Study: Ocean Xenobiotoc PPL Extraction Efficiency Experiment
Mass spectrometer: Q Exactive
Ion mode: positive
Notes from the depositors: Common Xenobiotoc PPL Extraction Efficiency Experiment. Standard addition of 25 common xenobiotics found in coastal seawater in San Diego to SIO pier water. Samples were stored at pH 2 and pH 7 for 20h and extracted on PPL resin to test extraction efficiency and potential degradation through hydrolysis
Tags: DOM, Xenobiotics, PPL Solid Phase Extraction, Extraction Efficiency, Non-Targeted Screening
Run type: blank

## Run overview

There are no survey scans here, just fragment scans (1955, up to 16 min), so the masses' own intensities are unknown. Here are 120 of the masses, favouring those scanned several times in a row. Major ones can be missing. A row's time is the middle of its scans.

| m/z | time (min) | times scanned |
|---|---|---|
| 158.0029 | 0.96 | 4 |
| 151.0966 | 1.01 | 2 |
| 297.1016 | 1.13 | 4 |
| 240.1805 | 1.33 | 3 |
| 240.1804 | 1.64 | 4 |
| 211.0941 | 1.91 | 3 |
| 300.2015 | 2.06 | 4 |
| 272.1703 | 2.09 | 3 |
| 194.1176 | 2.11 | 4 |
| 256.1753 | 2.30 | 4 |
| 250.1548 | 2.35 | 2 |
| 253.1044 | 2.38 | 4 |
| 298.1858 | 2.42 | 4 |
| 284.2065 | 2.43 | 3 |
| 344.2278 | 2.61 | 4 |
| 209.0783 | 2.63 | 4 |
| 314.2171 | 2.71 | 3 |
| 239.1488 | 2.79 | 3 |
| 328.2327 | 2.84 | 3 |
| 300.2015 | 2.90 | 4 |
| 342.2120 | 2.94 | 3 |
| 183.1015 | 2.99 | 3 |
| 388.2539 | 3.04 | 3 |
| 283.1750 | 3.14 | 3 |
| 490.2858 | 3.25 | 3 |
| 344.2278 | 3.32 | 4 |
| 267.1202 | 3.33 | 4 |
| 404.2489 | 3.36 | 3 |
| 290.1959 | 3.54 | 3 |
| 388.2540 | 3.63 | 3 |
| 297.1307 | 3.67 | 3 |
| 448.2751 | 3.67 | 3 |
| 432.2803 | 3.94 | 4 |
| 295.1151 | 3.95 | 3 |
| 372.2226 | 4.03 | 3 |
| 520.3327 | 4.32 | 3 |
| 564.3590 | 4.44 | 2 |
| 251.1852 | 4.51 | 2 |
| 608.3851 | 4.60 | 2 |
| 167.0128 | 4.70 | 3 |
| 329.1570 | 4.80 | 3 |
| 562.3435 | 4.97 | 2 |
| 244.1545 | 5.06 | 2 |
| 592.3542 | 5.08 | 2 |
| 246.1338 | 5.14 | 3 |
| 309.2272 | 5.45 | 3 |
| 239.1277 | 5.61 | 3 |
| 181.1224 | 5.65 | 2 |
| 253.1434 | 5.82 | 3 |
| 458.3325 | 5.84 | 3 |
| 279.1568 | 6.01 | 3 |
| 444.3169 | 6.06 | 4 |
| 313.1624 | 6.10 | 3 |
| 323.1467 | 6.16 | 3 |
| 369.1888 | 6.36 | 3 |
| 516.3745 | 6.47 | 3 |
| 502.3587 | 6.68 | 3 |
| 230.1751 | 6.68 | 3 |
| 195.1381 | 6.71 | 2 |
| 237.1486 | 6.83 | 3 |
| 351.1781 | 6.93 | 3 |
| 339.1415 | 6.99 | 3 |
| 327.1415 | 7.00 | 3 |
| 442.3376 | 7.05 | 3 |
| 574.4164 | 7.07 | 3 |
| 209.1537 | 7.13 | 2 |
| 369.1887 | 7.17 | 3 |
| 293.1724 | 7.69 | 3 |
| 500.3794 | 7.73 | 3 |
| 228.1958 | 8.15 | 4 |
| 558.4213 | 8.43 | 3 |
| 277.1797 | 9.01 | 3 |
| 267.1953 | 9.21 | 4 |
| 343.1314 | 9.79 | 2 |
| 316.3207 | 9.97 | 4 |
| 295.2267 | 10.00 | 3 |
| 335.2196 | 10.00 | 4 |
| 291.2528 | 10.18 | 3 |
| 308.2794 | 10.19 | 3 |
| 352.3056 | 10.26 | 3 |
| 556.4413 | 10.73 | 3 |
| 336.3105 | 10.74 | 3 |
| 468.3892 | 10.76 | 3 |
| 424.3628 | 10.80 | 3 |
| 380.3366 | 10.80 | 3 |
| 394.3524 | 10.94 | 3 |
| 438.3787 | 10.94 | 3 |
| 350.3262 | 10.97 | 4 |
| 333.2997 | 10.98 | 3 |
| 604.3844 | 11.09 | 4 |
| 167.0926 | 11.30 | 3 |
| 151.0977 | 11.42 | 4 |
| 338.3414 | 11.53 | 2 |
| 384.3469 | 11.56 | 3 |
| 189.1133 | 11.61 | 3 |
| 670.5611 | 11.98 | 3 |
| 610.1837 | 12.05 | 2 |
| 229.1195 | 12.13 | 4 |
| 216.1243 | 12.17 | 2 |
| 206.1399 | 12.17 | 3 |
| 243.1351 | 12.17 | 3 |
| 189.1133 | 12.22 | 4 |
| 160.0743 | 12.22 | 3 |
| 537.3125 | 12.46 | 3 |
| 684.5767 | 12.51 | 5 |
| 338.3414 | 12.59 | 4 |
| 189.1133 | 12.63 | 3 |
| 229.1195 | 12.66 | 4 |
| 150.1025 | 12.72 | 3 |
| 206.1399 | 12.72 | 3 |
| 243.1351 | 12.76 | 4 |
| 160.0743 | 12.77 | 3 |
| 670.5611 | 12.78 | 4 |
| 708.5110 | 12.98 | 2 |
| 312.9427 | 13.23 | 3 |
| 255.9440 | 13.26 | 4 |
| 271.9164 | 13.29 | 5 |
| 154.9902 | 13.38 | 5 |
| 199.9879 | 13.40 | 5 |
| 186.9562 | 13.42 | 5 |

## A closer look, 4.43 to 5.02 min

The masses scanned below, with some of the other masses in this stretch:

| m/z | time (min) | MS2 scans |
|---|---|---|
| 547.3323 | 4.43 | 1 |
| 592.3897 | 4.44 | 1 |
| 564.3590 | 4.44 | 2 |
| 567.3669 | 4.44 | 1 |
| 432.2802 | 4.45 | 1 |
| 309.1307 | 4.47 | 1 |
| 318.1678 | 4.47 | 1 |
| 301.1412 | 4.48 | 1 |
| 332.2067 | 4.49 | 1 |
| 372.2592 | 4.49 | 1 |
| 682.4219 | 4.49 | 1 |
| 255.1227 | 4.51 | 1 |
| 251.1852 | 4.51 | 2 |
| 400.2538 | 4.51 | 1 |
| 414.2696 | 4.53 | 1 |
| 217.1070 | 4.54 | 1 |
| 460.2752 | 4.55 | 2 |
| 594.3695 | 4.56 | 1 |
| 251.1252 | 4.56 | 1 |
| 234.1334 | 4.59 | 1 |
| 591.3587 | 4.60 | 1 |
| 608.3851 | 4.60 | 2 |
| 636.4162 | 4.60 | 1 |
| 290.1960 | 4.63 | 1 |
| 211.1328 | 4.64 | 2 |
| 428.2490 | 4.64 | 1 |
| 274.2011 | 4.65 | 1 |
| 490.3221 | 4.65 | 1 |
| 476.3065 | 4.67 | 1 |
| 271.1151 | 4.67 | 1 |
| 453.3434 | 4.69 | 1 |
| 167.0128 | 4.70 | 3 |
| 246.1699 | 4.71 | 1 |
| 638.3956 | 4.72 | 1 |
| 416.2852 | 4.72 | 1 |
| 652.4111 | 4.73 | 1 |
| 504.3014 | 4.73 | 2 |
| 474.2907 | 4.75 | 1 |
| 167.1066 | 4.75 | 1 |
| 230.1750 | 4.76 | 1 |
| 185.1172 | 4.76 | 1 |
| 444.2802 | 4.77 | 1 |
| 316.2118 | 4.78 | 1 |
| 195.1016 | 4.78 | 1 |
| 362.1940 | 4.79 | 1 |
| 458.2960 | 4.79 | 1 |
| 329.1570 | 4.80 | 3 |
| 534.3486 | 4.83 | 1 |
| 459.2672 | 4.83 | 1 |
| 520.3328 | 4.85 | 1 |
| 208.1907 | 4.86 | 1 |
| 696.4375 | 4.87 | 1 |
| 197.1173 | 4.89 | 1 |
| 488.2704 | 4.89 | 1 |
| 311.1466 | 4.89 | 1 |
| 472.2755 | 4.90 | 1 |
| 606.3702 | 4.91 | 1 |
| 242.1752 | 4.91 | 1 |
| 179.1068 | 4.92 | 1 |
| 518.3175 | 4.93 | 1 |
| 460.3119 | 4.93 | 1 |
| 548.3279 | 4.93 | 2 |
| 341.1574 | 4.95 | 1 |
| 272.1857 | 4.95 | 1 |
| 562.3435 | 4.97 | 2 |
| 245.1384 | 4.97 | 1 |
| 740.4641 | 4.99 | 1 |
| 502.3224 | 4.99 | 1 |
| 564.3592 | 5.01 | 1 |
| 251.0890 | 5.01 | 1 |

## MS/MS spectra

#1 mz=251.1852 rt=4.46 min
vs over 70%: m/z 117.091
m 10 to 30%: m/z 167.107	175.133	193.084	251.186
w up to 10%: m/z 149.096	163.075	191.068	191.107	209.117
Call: Ion C12H27O5+, likely [M+H]+ of C12H26O5; structure open. (p = 0.95).
Structure candidates for C12H26O5 [M+H]+, most likely first:
- 16% Tetrapropylene glycol, CC(O)COC(C)COC(C)COC(C)CO
- 7% 3-[3-[3-(3-hydroxypropoxy)propoxy]propoxy]propan-1-ol, OCCCOCCCOCCCOCCCO
- 6% CC(O)COC(C)COCC(C)OCC(C)O
- 4% CC(O)COCC(C)OC(C)COCC(C)O
- 67% other
Fragment ions:
- 117.091 C6H13O2+
- 149.096 C10H13O+
- 167.107 C10H15O2+
- 175.133 C9H19O3+ loss of C3H8O2
- 251.186 C12H27O5+ precursor

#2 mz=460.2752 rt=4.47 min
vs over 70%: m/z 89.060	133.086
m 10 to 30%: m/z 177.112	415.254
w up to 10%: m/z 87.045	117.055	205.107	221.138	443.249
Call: Ion C19H42NO11+, likely [M+NH4]+ of C19H38O11; structure open. (p = 0.94). Likely class: Carboxylic acids and derivatives.
Structure candidates for C19H38O11 [M+NH4]+, most likely first:
- 18% O=COCCOCCOCCOCCOCCOCCOCCOCCOCCO (in silico)
- 12% O=C(O)CCOCCOCCOCCOCCOCCOCCOCCOCCO
- 70% other
Fragment ions:
- 87.045 C4H7O2+
- 89.060 C4H9O2+
- 133.086 C6H13O3+
- 177.112 C8H17O4+
- 205.107 C9H17O5+
- 415.254 C18H39O10+ loss of CH3NO
- 443.249 C19H39O11+ loss of NH3

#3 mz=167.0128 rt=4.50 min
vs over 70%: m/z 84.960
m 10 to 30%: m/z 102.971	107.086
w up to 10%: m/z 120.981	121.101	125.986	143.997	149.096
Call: Likely inorganic or metal-containing ion. (p = 0.80)

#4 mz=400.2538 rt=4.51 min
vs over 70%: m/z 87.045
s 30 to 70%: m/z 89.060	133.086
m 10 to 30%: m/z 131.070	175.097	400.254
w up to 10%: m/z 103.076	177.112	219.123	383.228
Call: Ion C17H38NO9+, likely [M+NH4]+ of C17H34O9; structure open. (p = 0.99).
Fragment ions:
- 87.045 C4H7O2+
- 89.060 C4H9O2+
- 103.076 C5H11O2+
- 131.070 C6H11O3+
- 133.086 C6H13O3+
- 175.097 C8H15O4+
- 177.112 C8H17O4+
- 219.123 C10H19O5+
- 383.228 C17H35O9+ loss of NH3
- 400.254 C17H38NO9+ precursor

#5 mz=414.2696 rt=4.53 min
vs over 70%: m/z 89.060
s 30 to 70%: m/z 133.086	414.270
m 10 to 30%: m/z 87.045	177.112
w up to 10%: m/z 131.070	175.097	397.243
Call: Composition C18H40NO9+; not identified further. (p = 0.99).
Structure candidates, most likely first:
- 45% C=COCCOCCOCCOCCOCCOCCOCCOCCO as [M+NH4]+
- 21% NCCOCCOCCOCCOCCOCCOCCOCCOCCO as [M+H]+
- 4% CCCC(=O)OCCOCCOCCOCCOCCOCCOCCO as [M+NH4]+
- 30% other
Fragment ions:
- 87.045 C4H7O2+
- 89.060 C4H9O2+
- 131.070 C6H11O3+
- 133.086 C6H13O3+
- 177.112 C8H17O4+
- 397.243 C18H37O9+ loss of NH3
- 414.270 C18H40NO9+ precursor

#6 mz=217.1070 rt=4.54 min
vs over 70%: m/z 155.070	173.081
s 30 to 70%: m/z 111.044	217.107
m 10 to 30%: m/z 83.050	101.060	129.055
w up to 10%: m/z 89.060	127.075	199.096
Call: Composition C10H17O5+; not identified further. (p = 0.99).
Fragment ions:
- 83.050 C5H7O+
- 89.060 C4H9O2+
- 101.060 C5H9O2+
- 111.044 C6H7O2+
- 127.075 C7H11O2+ loss of C3H6O3
- 129.055 C6H9O3+ loss of C4H8O2
- 155.070 C8H11O3+ loss of C2H6O2
- 173.081 C8H13O4+ loss of C2H4O
- 199.096 C10H15O4+ loss of H2O
- 217.107 C10H17O5+ precursor

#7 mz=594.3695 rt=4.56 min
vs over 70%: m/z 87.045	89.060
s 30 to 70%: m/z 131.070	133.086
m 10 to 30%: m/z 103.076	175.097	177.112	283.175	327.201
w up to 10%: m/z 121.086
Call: Ion C25H56NO14+, likely [M+NH4]+ of C25H52O14; structure open. (p = 0.81).
Fragment ions:
- 87.045 C4H7O2+
- 89.060 C4H9O2+
- 103.076 C5H11O2+
- 121.086 C5H13O3+
- 131.070 C6H11O3+
- 133.086 C6H13O3+
- 175.097 C8H15O4+
- 177.112 C8H17O4+
- 283.175 C12H27O7+
- 327.201 C14H31O8+

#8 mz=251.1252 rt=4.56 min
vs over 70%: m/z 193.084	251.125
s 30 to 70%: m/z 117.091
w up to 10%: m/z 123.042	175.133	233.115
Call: Ion C12H20NaO4+, likely [M+Na]+ of C12H20O4; structure open. (p = 0.98).
Fragment ions:
- 117.091 C6H13O2+
- 175.133 C9H19O3+ loss of C3HNaO
- 193.084 C9H14NaO3+ loss of C3H6O
- 233.115 C12H18NaO3+ loss of H2O
- 251.125 C12H20NaO4+ precursor

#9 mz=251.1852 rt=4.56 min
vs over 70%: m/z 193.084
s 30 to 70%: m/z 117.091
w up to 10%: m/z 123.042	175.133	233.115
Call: Ion C12H27O5+, likely [M+H]+ of C12H26O5; structure open.

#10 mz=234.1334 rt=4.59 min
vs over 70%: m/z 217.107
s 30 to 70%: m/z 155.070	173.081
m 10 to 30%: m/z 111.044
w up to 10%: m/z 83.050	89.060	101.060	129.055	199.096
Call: Composition C10H20NO5+; not identified further. (p = 1.00).
Fragment ions:
- 83.050 C5H7O+
- 101.060 C5H9O2+
- 111.044 C6H7O2+
- 129.055 C6H9O3+
- 155.070 C8H11O3+
- 173.081 C8H13O4+ loss of C2H7NO
- 199.096 C10H15O4+ loss of H2O + NH3
- 217.107 C10H17O5+ loss of NH3

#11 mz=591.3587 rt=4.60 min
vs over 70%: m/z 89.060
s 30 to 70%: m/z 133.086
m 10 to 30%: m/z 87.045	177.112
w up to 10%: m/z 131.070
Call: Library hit: HO-PEG13-OH; C26H54O14; [M+H]+; OCCOCCOCCOCCOCCOCCOCCOCCOCCOCCOCCOCCOCCO.
Fragment ions:
- 87.045 C4H7O2+
- 89.060 C4H9O2+ (*CCOCCO)
- 131.070 C6H11O3+
- 133.086 C6H13O3+ (*CCOCCOCCO)
- 177.112 C8H17O4+ (*CCOCCOCCOCCO)

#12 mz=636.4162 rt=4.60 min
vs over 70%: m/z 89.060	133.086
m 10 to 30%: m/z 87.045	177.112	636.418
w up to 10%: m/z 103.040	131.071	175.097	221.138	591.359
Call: Ion C28H62NO14+, likely [M+NH4]+ of C28H58O14; structure open. (p = 0.94).
Structure candidates for C28H58O14 [M+NH4]+, most likely first:
- 19% CCOCCOCCOCCOCCOCCOCCOCCOCCOCCOCCOCCOCCOCCO
- 13% OCCOCCOCCOCCOCCOCCOCCCCOCCOCCOCCOCCOCCOCCO (in silico)
- 68% other
Fragment ions:
- 87.045 C4H7O2+
- 89.060 C4H9O2+
- 131.071 C6H11O3+
- 133.086 C6H13O3+
- 177.112 C8H17O4+
- 591.359 C26H55O14+ loss of C2H7N
- 636.418 C28H62NO14+ precursor

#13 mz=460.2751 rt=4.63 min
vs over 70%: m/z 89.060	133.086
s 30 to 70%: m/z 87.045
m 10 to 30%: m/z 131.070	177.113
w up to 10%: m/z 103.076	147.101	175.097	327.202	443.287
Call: Ion C19H42NO11+, likely [M+NH4]+ of C19H38O11; structure open. (p = 0.79).
Structure candidates for C19H38O11 [M+NH4]+, most likely first:
- 48% O=C(O)CCOCCOCCOCCOCCOCCOCCOCCOCCO
- 13% COC(=O)COCCOCCOCCOCCOCCOCCOCCOCCO
- 39% other
Fragment ions:
- 87.045 C4H7O2+
- 89.060 C4H9O2+
- 103.076 C5H11O2+
- 131.070 C6H11O3+
- 133.086 C6H13O3+
- 147.101 C7H15O3+
- 175.097 C8H15O4+
- 177.113 C8H17O4+
- 327.202 C14H31O8+

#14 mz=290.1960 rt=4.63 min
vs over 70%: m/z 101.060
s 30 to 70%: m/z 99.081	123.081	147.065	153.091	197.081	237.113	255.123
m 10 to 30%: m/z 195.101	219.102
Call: Ion C14H28NO5+, likely [M+NH4]+ of C14H24O5; structure open. (p = 0.78).
Fragment ions:
- 99.081 C6H11O+
- 101.060 C5H9O2+
- 147.065 C6H11O4+
- 153.091 C9H13O2+
- 195.101 C11H15O3+

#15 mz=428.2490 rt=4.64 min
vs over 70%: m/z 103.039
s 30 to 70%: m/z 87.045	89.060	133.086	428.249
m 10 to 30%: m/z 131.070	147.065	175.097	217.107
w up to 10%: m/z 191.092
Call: Ion C18H38NO10+, likely [M+NH4]+ of C18H34O10; structure open. (p = 0.88).
Structure candidates for C18H34O10 [M+NH4]+, most likely first:
- 19% O=C1COCCOCCOCCOCCOCCOCCOCCOCCO1 (in silico)
- 81% other
Fragment ions:
- 87.045 C4H7O2+
- 89.060 C4H9O2+
- 103.039 C4H7O3+
- 131.070 C6H11O3+
- 133.086 C6H13O3+
- 147.065 C6H11O4+
- 175.097 C8H15O4+
- 191.092 C8H15O5+
- 217.107 C10H17O5+
- 428.249 C18H38NO10+ precursor

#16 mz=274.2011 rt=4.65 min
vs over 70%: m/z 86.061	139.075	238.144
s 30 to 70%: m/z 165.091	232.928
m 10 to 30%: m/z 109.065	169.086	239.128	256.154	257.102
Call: Best ion formula, uncertain: C14H28NO4+.

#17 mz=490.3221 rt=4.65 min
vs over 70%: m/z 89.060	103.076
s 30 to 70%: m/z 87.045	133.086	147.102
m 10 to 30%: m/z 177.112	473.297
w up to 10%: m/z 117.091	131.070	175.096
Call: [M+NH4]+ of C21H44O11, probably COCCOCCOCCOCCOCCOCCOCCOCCOCCOCCO. (p = 0.75).
Structure candidates for C21H44O11 [M+NH4]+, most likely first:
- 75% COCCOCCOCCOCCOCCOCCOCCOCCOCCOCCO
- 25% other
Fragment ions:
- 87.045 C4H7O2+
- 89.060 C4H9O2+
- 103.076 C5H11O2+ (*CCOCCOC)
- 117.091 C6H13O2+
- 131.070 C6H11O3+
- 133.086 C6H13O3+
- 147.102 C7H15O3+ (*CCOCCOCCOC)
- 175.096 C8H15O4+
- 177.112 C8H17O4+
- 473.297 C21H45O11+ loss of NH3

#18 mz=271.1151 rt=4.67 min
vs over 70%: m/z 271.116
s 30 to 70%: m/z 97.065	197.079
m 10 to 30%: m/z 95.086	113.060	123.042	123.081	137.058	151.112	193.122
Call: Ion C11H20NaO6+, likely [M+Na]+ of C11H20O6; structure open. A better scan would help confirm this. (p = 0.73).
Fragment ions:
- 95.086 C7H11+
- 97.065 C6H9O+
- 113.060 C6H9O2+
- 123.042 C5H8NaO2+
- 137.058 C6H10NaO2+
- 151.112 C10H15O+
- 197.079 C8H14NaO4+ loss of C3H6O2
- 271.116 C11H20NaO6+ precursor

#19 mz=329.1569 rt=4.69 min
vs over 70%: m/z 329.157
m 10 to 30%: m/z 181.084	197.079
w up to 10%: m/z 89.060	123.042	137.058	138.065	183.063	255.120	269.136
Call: Ion C14H26NaO7+, likely [M+Na]+ of C14H26O7; structure open. (p = 0.79).
Fragment ions:
- 89.060 C4H9O2+
- 123.042 C5H8NaO2+
- 137.058 C6H10NaO2+
- 181.084 C8H14NaO3+
- 183.063 C7H12NaO4+
- 197.079 C8H14NaO4+
- 255.120 C11H20NaO5+ loss of C3H6O2
- 269.136 C12H22NaO5+ loss of C2H4O2
- 329.157 C14H26NaO7+ precursor

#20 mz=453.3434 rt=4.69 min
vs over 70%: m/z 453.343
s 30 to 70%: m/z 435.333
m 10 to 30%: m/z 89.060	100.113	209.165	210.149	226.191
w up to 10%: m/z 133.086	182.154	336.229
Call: Composition C24H45N4O4+; not identified further. (p = 1.00). Likely class: Lactams.
Fragment ions:
- 100.113 C6H14N+
- 182.154 C11H20NO+
- 209.165 C12H21N2O+
- 210.149 C12H20NO2+
- 336.229 C18H30N3O3+
- 435.333 C24H43N4O3+ loss of H2O
- 453.343 C24H45N4O4+ precursor

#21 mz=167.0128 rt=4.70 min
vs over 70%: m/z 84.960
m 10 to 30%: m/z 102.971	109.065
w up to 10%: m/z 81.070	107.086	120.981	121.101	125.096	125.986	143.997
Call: Likely calcium adduct ion: CaC5H7N2O2+. (p = 0.54)

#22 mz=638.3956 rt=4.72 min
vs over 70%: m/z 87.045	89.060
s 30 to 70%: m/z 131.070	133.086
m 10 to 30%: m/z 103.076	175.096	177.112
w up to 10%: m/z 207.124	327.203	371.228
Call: Ion C27H60NO15+, likely [M+NH4]+ of C27H56O15; structure open. (p = 0.71).
Fragment ions:
- 87.045 C4H7O2+
- 89.060 C4H9O2+
- 103.076 C5H11O2+
- 131.070 C6H11O3+
- 133.086 C6H13O3+
- 175.096 C8H15O4+
- 177.112 C8H17O4+
- 207.124 C9H19O5+
- 327.203 C14H31O8+
- 371.228 C16H35O9+

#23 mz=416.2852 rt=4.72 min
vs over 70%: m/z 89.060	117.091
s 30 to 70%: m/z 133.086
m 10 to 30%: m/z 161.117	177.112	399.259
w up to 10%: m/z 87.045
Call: [M+NH4]+ of C18H38O9, probably 3,6,9,12,15,18,21,24-octaoxahexacosan-1-ol, CCOCCOCCOCCOCCOCCOCCOCCOCCO. (p = 0.72).
Structure candidates for C18H38O9 [M+NH4]+, most likely first:
- 72% 3,6,9,12,15,18,21,24-octaoxahexacosan-1-ol, CCOCCOCCOCCOCCOCCOCCOCCOCCO
- 28% other
Fragment ions:
- 87.045 C4H7O2+
- 89.060 C4H9O2+
- 117.091 C6H13O2+ (*CCOCCOCC)
- 133.086 C6H13O3+
- 161.117 C8H17O3+ (*CCOCCOCCOCC)
- 177.112 C8H17O4+
- 399.259 C18H39O9+ loss of NH3

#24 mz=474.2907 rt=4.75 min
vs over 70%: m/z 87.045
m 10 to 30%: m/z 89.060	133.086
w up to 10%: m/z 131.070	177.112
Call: Ion C20H44NO11+, likely [M+NH4]+ of C20H40O11; structure open. (p = 1.00).
Structure candidates for C20H40O11 [M+NH4]+, most likely first:
- 23% CC(=O)OCCOCCOCCOCCOCCOCCOCCOCCOCCO (in silico)
- 77% other
Fragment ions:
- 87.045 C4H7O2+
- 89.060 C4H9O2+
- 133.086 C6H13O3+

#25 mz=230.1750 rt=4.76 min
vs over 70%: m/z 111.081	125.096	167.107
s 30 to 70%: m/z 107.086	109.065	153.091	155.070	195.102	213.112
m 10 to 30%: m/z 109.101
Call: Best ion formula, uncertain: C12H24NO3+. (p = 0.86).
Fragment ions:
- 107.086 C8H11+
- 109.065 C7H9O+
- 109.101 C8H13+
- 111.081 C7H11O+
- 125.096 C8H13O+
- 153.091 C9H13O2+
- 167.107 C10H15O2+

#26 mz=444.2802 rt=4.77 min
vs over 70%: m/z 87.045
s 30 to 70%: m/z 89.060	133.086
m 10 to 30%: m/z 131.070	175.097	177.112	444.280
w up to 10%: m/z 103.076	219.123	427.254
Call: Ion C19H42NO10+, likely [M+NH4]+ of C19H38O10; structure open. (p = 0.92).
Structure candidates for C19H38O10 [M+NH4]+, most likely first:
- 14% COCCOCCOCCOCCOCCOCCOCCOCCC(=O)OC
- 5% OCCOCCOCCOCCOCCOCCOCCOCCOCC1CO1
- 81% other
Fragment ions:
- 87.045 C4H7O2+
- 89.060 C4H9O2+
- 103.076 C5H11O2+
- 131.070 C6H11O3+
- 133.086 C6H13O3+
- 175.097 C8H15O4+
- 177.112 C8H17O4+
- 219.123 C10H19O5+
- 444.280 C19H42NO10+ precursor

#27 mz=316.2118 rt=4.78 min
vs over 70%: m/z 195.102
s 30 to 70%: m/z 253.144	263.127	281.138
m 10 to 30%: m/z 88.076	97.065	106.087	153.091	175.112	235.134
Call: Best ion formula, uncertain: C16H30NO5+. The call may need more than this one scan. (p = 0.69).
Fragment ions:
- 97.065 C6H9O+
- 153.091 C9H13O2+
- 235.134 C14H19O3+
- 253.144 C14H21O4+

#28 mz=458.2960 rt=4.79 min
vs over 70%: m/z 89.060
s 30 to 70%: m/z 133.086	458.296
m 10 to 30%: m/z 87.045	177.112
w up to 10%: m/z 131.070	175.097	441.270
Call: Ion C20H44NO10+, likely [M+NH4]+ of C20H40O10; structure open. (p = 0.92).
Structure candidates, most likely first:
- 15% 1,4,7,10,13,16,19,22,25,28-decaoxacyclotriacontane, C1COCCOCCOCCOCCOCCOCCOCCOCCOCCO1 as [M+NH4]+
- 11% NCCOCCOCCOCCOCCOCCOCCOCCOCCOCCO as [M+H]+
- 8% C=COCCOCCOCCOCCOCCOCCOCCOCCOCCO as [M+NH4]+ (in silico)
- 66% other
Fragment ions:
- 87.045 C4H7O2+
- 89.060 C4H9O2+
- 131.070 C6H11O3+
- 133.086 C6H13O3+
- 175.097 C8H15O4+
- 177.112 C8H17O4+
- 441.270 C20H41O10+ loss of NH3
- 458.296 C20H44NO10+ precursor

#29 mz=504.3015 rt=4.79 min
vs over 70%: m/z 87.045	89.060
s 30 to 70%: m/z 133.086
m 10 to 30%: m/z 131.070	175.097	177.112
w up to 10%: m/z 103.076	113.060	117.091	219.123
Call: Ion C21H46NO12+, likely [M+NH4]+ of C21H42O12; structure open. (p = 0.91).
Structure candidates for C21H42O12 [M+NH4]+, most likely first:
- 13% O=C(O)CCOCCOCCOCCOCCOCCOCCOCCOCCOCCO
- 12% COC(=O)COCCOCCOCCOCCOCCOCCOCCOCCOCCO
- 75% other
Fragment ions:
- 87.045 C4H7O2+
- 89.060 C4H9O2+
- 103.076 C5H11O2+
- 113.060 C6H9O2+
- 131.070 C6H11O3+
- 133.086 C6H13O3+
- 175.097 C8H15O4+
- 177.112 C8H17O4+
- 219.123 C10H19O5+

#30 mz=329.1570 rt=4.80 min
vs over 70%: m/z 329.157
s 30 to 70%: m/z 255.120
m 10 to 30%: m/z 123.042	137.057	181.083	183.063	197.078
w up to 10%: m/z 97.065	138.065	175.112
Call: Ion C14H26NaO7+, likely [M+Na]+ of C14H26O7; structure open. (p = 0.81).
Fragment ions:
- 97.065 C6H9O+
- 123.042 C5H8NaO2+
- 137.057 C6H10NaO2+
- 175.112 C12H15O+
- 181.083 C8H14NaO3+
- 183.063 C7H12NaO4+
- 197.078 C8H14NaO4+
- 255.120 C11H20NaO5+ loss of C3H6O2
- 329.157 C14H26NaO7+ precursor

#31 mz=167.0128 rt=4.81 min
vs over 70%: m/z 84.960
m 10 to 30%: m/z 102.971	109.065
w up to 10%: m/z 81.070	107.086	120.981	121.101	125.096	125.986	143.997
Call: Likely calcium adduct ion: CaC5H7N2O2+. (p = 0.54)

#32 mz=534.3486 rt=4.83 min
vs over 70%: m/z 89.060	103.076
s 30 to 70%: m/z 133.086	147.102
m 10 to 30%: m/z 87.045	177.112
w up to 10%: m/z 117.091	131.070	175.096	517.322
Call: [M+NH4]+ of C23H48O12, probably COCCOCCOCCOCCOCCOCCOCCOCCOCCOCCOCCO. (p = 0.77).
Structure candidates for C23H48O12 [M+NH4]+, most likely first:
- 77% COCCOCCOCCOCCOCCOCCOCCOCCOCCOCCOCCO
- 23% other
Fragment ions:
- 87.045 C4H7O2+
- 89.060 C4H9O2+
- 103.076 C5H11O2+ (*CCOCCOC)
- 117.091 C6H13O2+
- 131.070 C6H11O3+
- 133.086 C6H13O3+
- 147.102 C7H15O3+ (*CCOCCOCCOC)
- 175.096 C8H15O4+
- 177.112 C8H17O4+
- 517.322 C23H49O12+ loss of NH3

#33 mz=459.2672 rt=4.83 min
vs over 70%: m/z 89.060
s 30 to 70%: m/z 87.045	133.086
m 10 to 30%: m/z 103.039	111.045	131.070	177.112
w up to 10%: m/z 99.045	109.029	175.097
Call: By mass alone: 133.086 C6H13O3+, 131.070 C6H11O3+, 111.045 C6H7O2+, 109.029 C6H5O2+, 103.039 C4H7O3+, 99.045 C5H7O2+, 89.060 C4H9O2+, 87.045 C4H7O2+. Possible markers: 133.086 (polyethylene glycol unit), 89.060 (polyethylene glycol unit). Formula: undetermined. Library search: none.

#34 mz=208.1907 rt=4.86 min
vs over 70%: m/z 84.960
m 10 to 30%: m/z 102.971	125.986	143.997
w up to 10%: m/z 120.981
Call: Best ion formula, uncertain: C10H26NO3+. The call may need more than this one scan. Much of the strong signal is not assigned to this ion.

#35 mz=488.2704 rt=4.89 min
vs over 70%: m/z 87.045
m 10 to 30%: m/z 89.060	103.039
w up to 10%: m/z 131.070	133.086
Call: Ion C20H42NO12+, likely [M+NH4]+ of C20H38O12; structure open. (p = 0.97).
Structure candidates for C20H38O12 [M+NH4]+, most likely first:
- 23% CC(=O)OCCOCCOCCOCCOCCOCCOCCOCCOCC(=O)O
- 13% COC(=O)CCOCCOCCOCCOCCOCCOCCOCCOCC(=O)O
- 5% O=CCOCCOCCOCCOCCOCCOCCOCCOCCOCC(=O)O (in silico)
- 59% other
Fragment ions:
- 87.045 C4H7O2+
- 89.060 C4H9O2+
- 103.039 C4H7O3+
- 131.070 C6H11O3+
- 133.086 C6H13O3+

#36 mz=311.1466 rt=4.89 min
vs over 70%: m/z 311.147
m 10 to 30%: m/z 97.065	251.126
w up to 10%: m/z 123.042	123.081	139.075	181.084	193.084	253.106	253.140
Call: Ion C14H24NaO6+, likely [M+Na]+ of C14H24O6; structure open. (p = 0.87).
Fragment ions:
- 97.065 C6H9O+
- 123.042 C5H8NaO2+
- 139.075 C8H11O2+
- 181.084 C8H14NaO3+
- 193.084 C9H14NaO3+
- 251.126 C12H20NaO4+ loss of C2H4O2
- 253.106 C11H18NaO5+ loss of C3H6O
- 311.147 C14H24NaO6+ precursor

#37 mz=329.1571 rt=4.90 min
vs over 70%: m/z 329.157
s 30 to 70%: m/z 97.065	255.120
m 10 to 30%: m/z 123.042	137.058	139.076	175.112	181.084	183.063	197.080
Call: Best ion formula, uncertain: C14H26NaO7+. (p = 0.75).
Fragment ions:
- 97.065 C6H9O+
- 123.042 C5H8NaO2+
- 137.058 C6H10NaO2+
- 139.076 C8H11O2+
- 175.112 C12H15O+
- 181.084 C8H14NaO3+
- 183.063 C7H12NaO4+
- 197.080 C8H14NaO4+
- 255.120 C11H20NaO5+ loss of C3H6O2
- 329.157 C14H26NaO7+ precursor

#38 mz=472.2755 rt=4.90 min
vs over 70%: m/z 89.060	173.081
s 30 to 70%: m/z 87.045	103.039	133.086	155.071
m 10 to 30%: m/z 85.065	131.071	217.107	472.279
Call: Ion C20H42NO11+, likely [M+NH4]+ of C20H38O11; structure open. (p = 0.97).
Fragment ions:
- 85.065 C5H9O+
- 87.045 C4H7O2+
- 89.060 C4H9O2+
- 103.039 C4H7O3+
- 131.071 C6H11O3+
- 133.086 C6H13O3+
- 155.071 C8H11O3+
- 173.081 C8H13O4+
- 217.107 C10H17O5+
- 472.279 C20H42NO11+ precursor

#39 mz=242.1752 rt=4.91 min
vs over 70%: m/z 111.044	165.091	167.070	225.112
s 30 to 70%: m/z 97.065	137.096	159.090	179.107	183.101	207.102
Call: Composition C13H24NO3+; not identified further. (p = 0.96).
Fragment ions:
- 97.065 C6H9O+
- 111.044 C6H7O2+
- 137.096 C9H13O+
- 165.091 C10H13O2+
- 179.107 C11H15O2+

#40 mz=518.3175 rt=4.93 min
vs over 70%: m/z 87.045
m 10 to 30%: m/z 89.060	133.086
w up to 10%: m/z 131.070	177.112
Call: Ion C22H48NO12+, likely [M+NH4]+ of C22H44O12; structure open. (p = 1.00).
Structure candidates for C22H44O12 [M+NH4]+, most likely first:
- 21% CC(=O)OCCOCCOCCOCCOCCOCCOCCOCCOCCOCCO (in silico)
- 3% COC(=O)CCOCCOCCOCCOCCOCCOCCOCCOCCOCCO
- 76% other
Fragment ions:
- 87.045 C4H7O2+
- 89.060 C4H9O2+
- 133.086 C6H13O3+

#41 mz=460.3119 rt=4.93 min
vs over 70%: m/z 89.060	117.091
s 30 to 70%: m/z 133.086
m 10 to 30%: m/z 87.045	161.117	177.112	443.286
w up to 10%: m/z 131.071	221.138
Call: [M+NH4]+ of C20H42O10, probably PEG-10EO, CCOCCOCCOCCOCCOCCOCCOCCOCCOCCO. (p = 0.73). Likely class: Organooxygen compounds.
Structure candidates for C20H42O10 [M+NH4]+, most likely first:
- 73% PEG-10EO, CCOCCOCCOCCOCCOCCOCCOCCOCCOCCO
- 27% other
Fragment ions:
- 87.045 C4H7O2+
- 89.060 C4H9O2+
- 117.091 C6H13O2+ (*CCOCCOCC)
- 133.086 C6H13O3+
- 161.117 C8H17O3+ (*CCOCCOCCOCC)
- 177.112 C8H17O4+
- 443.286 C20H43O10+ loss of NH3

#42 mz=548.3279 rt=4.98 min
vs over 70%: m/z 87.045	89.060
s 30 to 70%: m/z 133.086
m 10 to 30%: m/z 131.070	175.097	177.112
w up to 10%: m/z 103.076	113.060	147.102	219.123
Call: Ion C23H50NO13+, likely [M+NH4]+ of C23H46O13; structure open. (p = 0.93). Likely class: Carboxylic acids and derivatives.
Structure candidates for C23H46O13 [M+NH4]+, most likely first:
- 20% O=C(O)CCOCCOCCOCCOCCOCCOCCOCCOCCOCCOCCO
- 12% COC(=O)COCCOCCOCCOCCOCCOCCOCCOCCOCCOCCO
- 11% O=COCCOCCOCCOCCOCCOCCOCCOCCOCCOCCOCCO (in silico)
- 57% other
Fragment ions:
- 87.045 C4H7O2+
- 89.060 C4H9O2+
- 103.076 C5H11O2+
- 113.060 C6H9O2+
- 131.070 C6H11O3+
- 133.086 C6H13O3+
- 147.102 C7H15O3+
- 175.097 C8H15O4+
- 177.112 C8H17O4+
- 219.123 C10H19O5+

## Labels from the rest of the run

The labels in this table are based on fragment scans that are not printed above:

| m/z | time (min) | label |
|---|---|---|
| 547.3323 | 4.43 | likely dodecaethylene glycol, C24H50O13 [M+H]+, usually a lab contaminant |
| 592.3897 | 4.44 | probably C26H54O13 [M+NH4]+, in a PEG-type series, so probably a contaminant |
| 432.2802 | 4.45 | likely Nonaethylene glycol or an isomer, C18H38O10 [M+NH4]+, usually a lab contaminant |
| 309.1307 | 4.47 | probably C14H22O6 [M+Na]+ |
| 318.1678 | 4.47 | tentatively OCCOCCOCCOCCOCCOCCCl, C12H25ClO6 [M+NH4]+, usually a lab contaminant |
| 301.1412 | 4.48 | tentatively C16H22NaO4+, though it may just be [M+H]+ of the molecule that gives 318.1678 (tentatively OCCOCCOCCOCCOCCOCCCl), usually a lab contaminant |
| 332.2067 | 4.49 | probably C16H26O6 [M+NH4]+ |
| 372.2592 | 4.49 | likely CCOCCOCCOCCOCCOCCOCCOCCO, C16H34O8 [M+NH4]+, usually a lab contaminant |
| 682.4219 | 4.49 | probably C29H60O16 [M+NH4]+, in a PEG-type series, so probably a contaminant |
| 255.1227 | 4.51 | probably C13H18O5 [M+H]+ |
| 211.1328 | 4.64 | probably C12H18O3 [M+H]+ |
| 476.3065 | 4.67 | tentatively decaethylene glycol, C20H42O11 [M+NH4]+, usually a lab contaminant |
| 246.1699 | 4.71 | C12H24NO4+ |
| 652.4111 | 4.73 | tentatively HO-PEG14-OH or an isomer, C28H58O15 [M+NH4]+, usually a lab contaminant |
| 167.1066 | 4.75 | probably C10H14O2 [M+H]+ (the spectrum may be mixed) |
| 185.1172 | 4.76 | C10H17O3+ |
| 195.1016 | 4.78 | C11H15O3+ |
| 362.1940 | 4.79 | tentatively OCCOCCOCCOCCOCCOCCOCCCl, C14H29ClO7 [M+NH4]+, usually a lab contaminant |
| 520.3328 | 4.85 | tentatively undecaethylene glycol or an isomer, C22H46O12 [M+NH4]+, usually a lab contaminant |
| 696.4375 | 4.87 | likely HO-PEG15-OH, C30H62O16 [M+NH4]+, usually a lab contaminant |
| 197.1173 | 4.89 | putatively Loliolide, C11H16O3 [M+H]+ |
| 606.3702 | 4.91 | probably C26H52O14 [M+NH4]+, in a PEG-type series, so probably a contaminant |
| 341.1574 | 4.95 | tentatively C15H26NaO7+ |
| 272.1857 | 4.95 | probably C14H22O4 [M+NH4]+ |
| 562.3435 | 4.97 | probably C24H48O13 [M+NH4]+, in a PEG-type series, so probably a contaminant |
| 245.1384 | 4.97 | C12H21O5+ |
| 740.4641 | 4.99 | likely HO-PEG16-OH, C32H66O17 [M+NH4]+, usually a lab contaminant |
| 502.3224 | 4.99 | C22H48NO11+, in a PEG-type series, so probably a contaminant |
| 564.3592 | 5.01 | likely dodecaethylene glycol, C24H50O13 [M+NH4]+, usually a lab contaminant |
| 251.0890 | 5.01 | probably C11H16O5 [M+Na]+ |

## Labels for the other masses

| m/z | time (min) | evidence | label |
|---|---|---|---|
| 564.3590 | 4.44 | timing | probably [M+NH4]+ of the molecule that gives 547.3323 (likely dodecaethylene glycol), usually a lab contaminant |
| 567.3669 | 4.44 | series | likely a PEG-type polymer or detergent, in a series with steps of C2H4O |
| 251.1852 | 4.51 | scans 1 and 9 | probably C12H26O5 [M+H]+ |
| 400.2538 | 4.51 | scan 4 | probably C17H34O9 [M+NH4]+, in a PEG-type series, so probably a contaminant |
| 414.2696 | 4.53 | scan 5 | C18H40NO9+, in a PEG-type series, so probably a contaminant |
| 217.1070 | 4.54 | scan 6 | C10H17O5+ |
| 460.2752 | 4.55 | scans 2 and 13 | probably C19H38O11 [M+NH4]+, in a PEG-type series, so probably a contaminant |
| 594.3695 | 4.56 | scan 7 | probably C25H52O14 [M+NH4]+, in a PEG-type series, so probably a contaminant |
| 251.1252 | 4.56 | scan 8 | probably C12H20O4 [M+Na]+ |
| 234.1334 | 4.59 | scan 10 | C10H20NO5+ |
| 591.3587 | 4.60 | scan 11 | putatively HO-PEG13-OH, C26H54O14 [M+H]+, usually a lab contaminant |
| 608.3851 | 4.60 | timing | probably [M+NH4]+ of the molecule that gives 591.3587 (putatively HO-PEG13-OH), usually a lab contaminant |
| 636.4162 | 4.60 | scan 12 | probably C28H58O14 [M+NH4]+, in a PEG-type series, so probably a contaminant |
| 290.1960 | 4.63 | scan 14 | probably C14H24O5 [M+NH4]+ |
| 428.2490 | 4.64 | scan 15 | probably C18H34O10 [M+NH4]+, in a PEG-type series, so probably a contaminant |
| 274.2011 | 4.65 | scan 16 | tentatively C14H28NO4+ |
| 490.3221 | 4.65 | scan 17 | likely COCCOCCOCCOCCOCCOCCOCCOCCOCCOCCO, C21H44O11 [M+NH4]+, usually a lab contaminant |
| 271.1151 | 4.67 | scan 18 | probably C11H20O6 [M+Na]+ |
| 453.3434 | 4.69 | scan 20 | C24H45N4O4+ |
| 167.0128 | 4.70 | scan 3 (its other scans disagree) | probably an inorganic or metal-containing ion |
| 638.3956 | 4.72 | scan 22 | probably C27H56O15 [M+NH4]+, in a PEG-type series, so probably a contaminant |
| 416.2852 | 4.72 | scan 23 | likely 3,6,9,12,15,18,21,24-octaoxahexacosan-1-ol, C18H38O9 [M+NH4]+, usually a lab contaminant |
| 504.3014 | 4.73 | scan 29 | probably C21H42O12 [M+NH4]+, in a PEG-type series, so probably a contaminant |
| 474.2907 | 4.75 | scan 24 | probably C20H40O11 [M+NH4]+, in a PEG-type series, so probably a contaminant |
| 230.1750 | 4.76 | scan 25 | tentatively C12H24NO3+ |
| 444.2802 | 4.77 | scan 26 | probably C19H38O10 [M+NH4]+, in a PEG-type series, so probably a contaminant |
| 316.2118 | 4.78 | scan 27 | tentatively C16H30NO5+ |
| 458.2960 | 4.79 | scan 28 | probably C20H40O10 [M+NH4]+, in a PEG-type series, so probably a contaminant |
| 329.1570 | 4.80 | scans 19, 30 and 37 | probably C14H26O7 [M+Na]+ |
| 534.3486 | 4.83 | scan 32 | likely COCCOCCOCCOCCOCCOCCOCCOCCOCCOCCOCCO, C23H48O12 [M+NH4]+, usually a lab contaminant |
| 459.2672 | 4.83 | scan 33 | unknown |
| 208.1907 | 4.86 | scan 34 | tentatively C10H26NO3+ (the spectrum may be mixed) |
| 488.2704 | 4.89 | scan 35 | probably C20H38O12 [M+NH4]+ |
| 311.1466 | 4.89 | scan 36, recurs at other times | probably C14H24O6 [M+Na]+ (perhaps background, or a peak's tail) |
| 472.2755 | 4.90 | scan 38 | probably C20H38O11 [M+NH4]+, in a PEG-type series, so probably a contaminant |
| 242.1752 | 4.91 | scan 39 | C13H24NO3+ |
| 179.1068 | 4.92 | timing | probably [M+H-H2O]+ of the molecule that gives 197.1173 (putatively Loliolide) |
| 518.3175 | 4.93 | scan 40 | probably C22H44O12 [M+NH4]+, in a PEG-type series, so probably a contaminant |
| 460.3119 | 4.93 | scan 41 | likely PEG-10EO, C20H42O10 [M+NH4]+, usually a lab contaminant |
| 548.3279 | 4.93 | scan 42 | probably C23H46O13 [M+NH4]+, in a PEG-type series, so probably a contaminant |

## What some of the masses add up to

- At 4.43 min, 2 masses probably come from one molecule, likely dodecaethylene glycol (C24H50O13), usually a lab contaminant: 547.3323 [M+H]+ and 564.3590 [M+NH4]+.
- At 4.60 min, 2 masses probably come from one molecule, putatively HO-PEG13-OH (C26H54O14), usually a lab contaminant: 591.3587 [M+H]+ and 608.3851 [M+NH4]+.
- At 4.89 min, 2 masses probably come from one molecule, putatively Loliolide (C11H16O3): 197.1173 [M+H]+ and 179.1068 [M+H-H2O]+.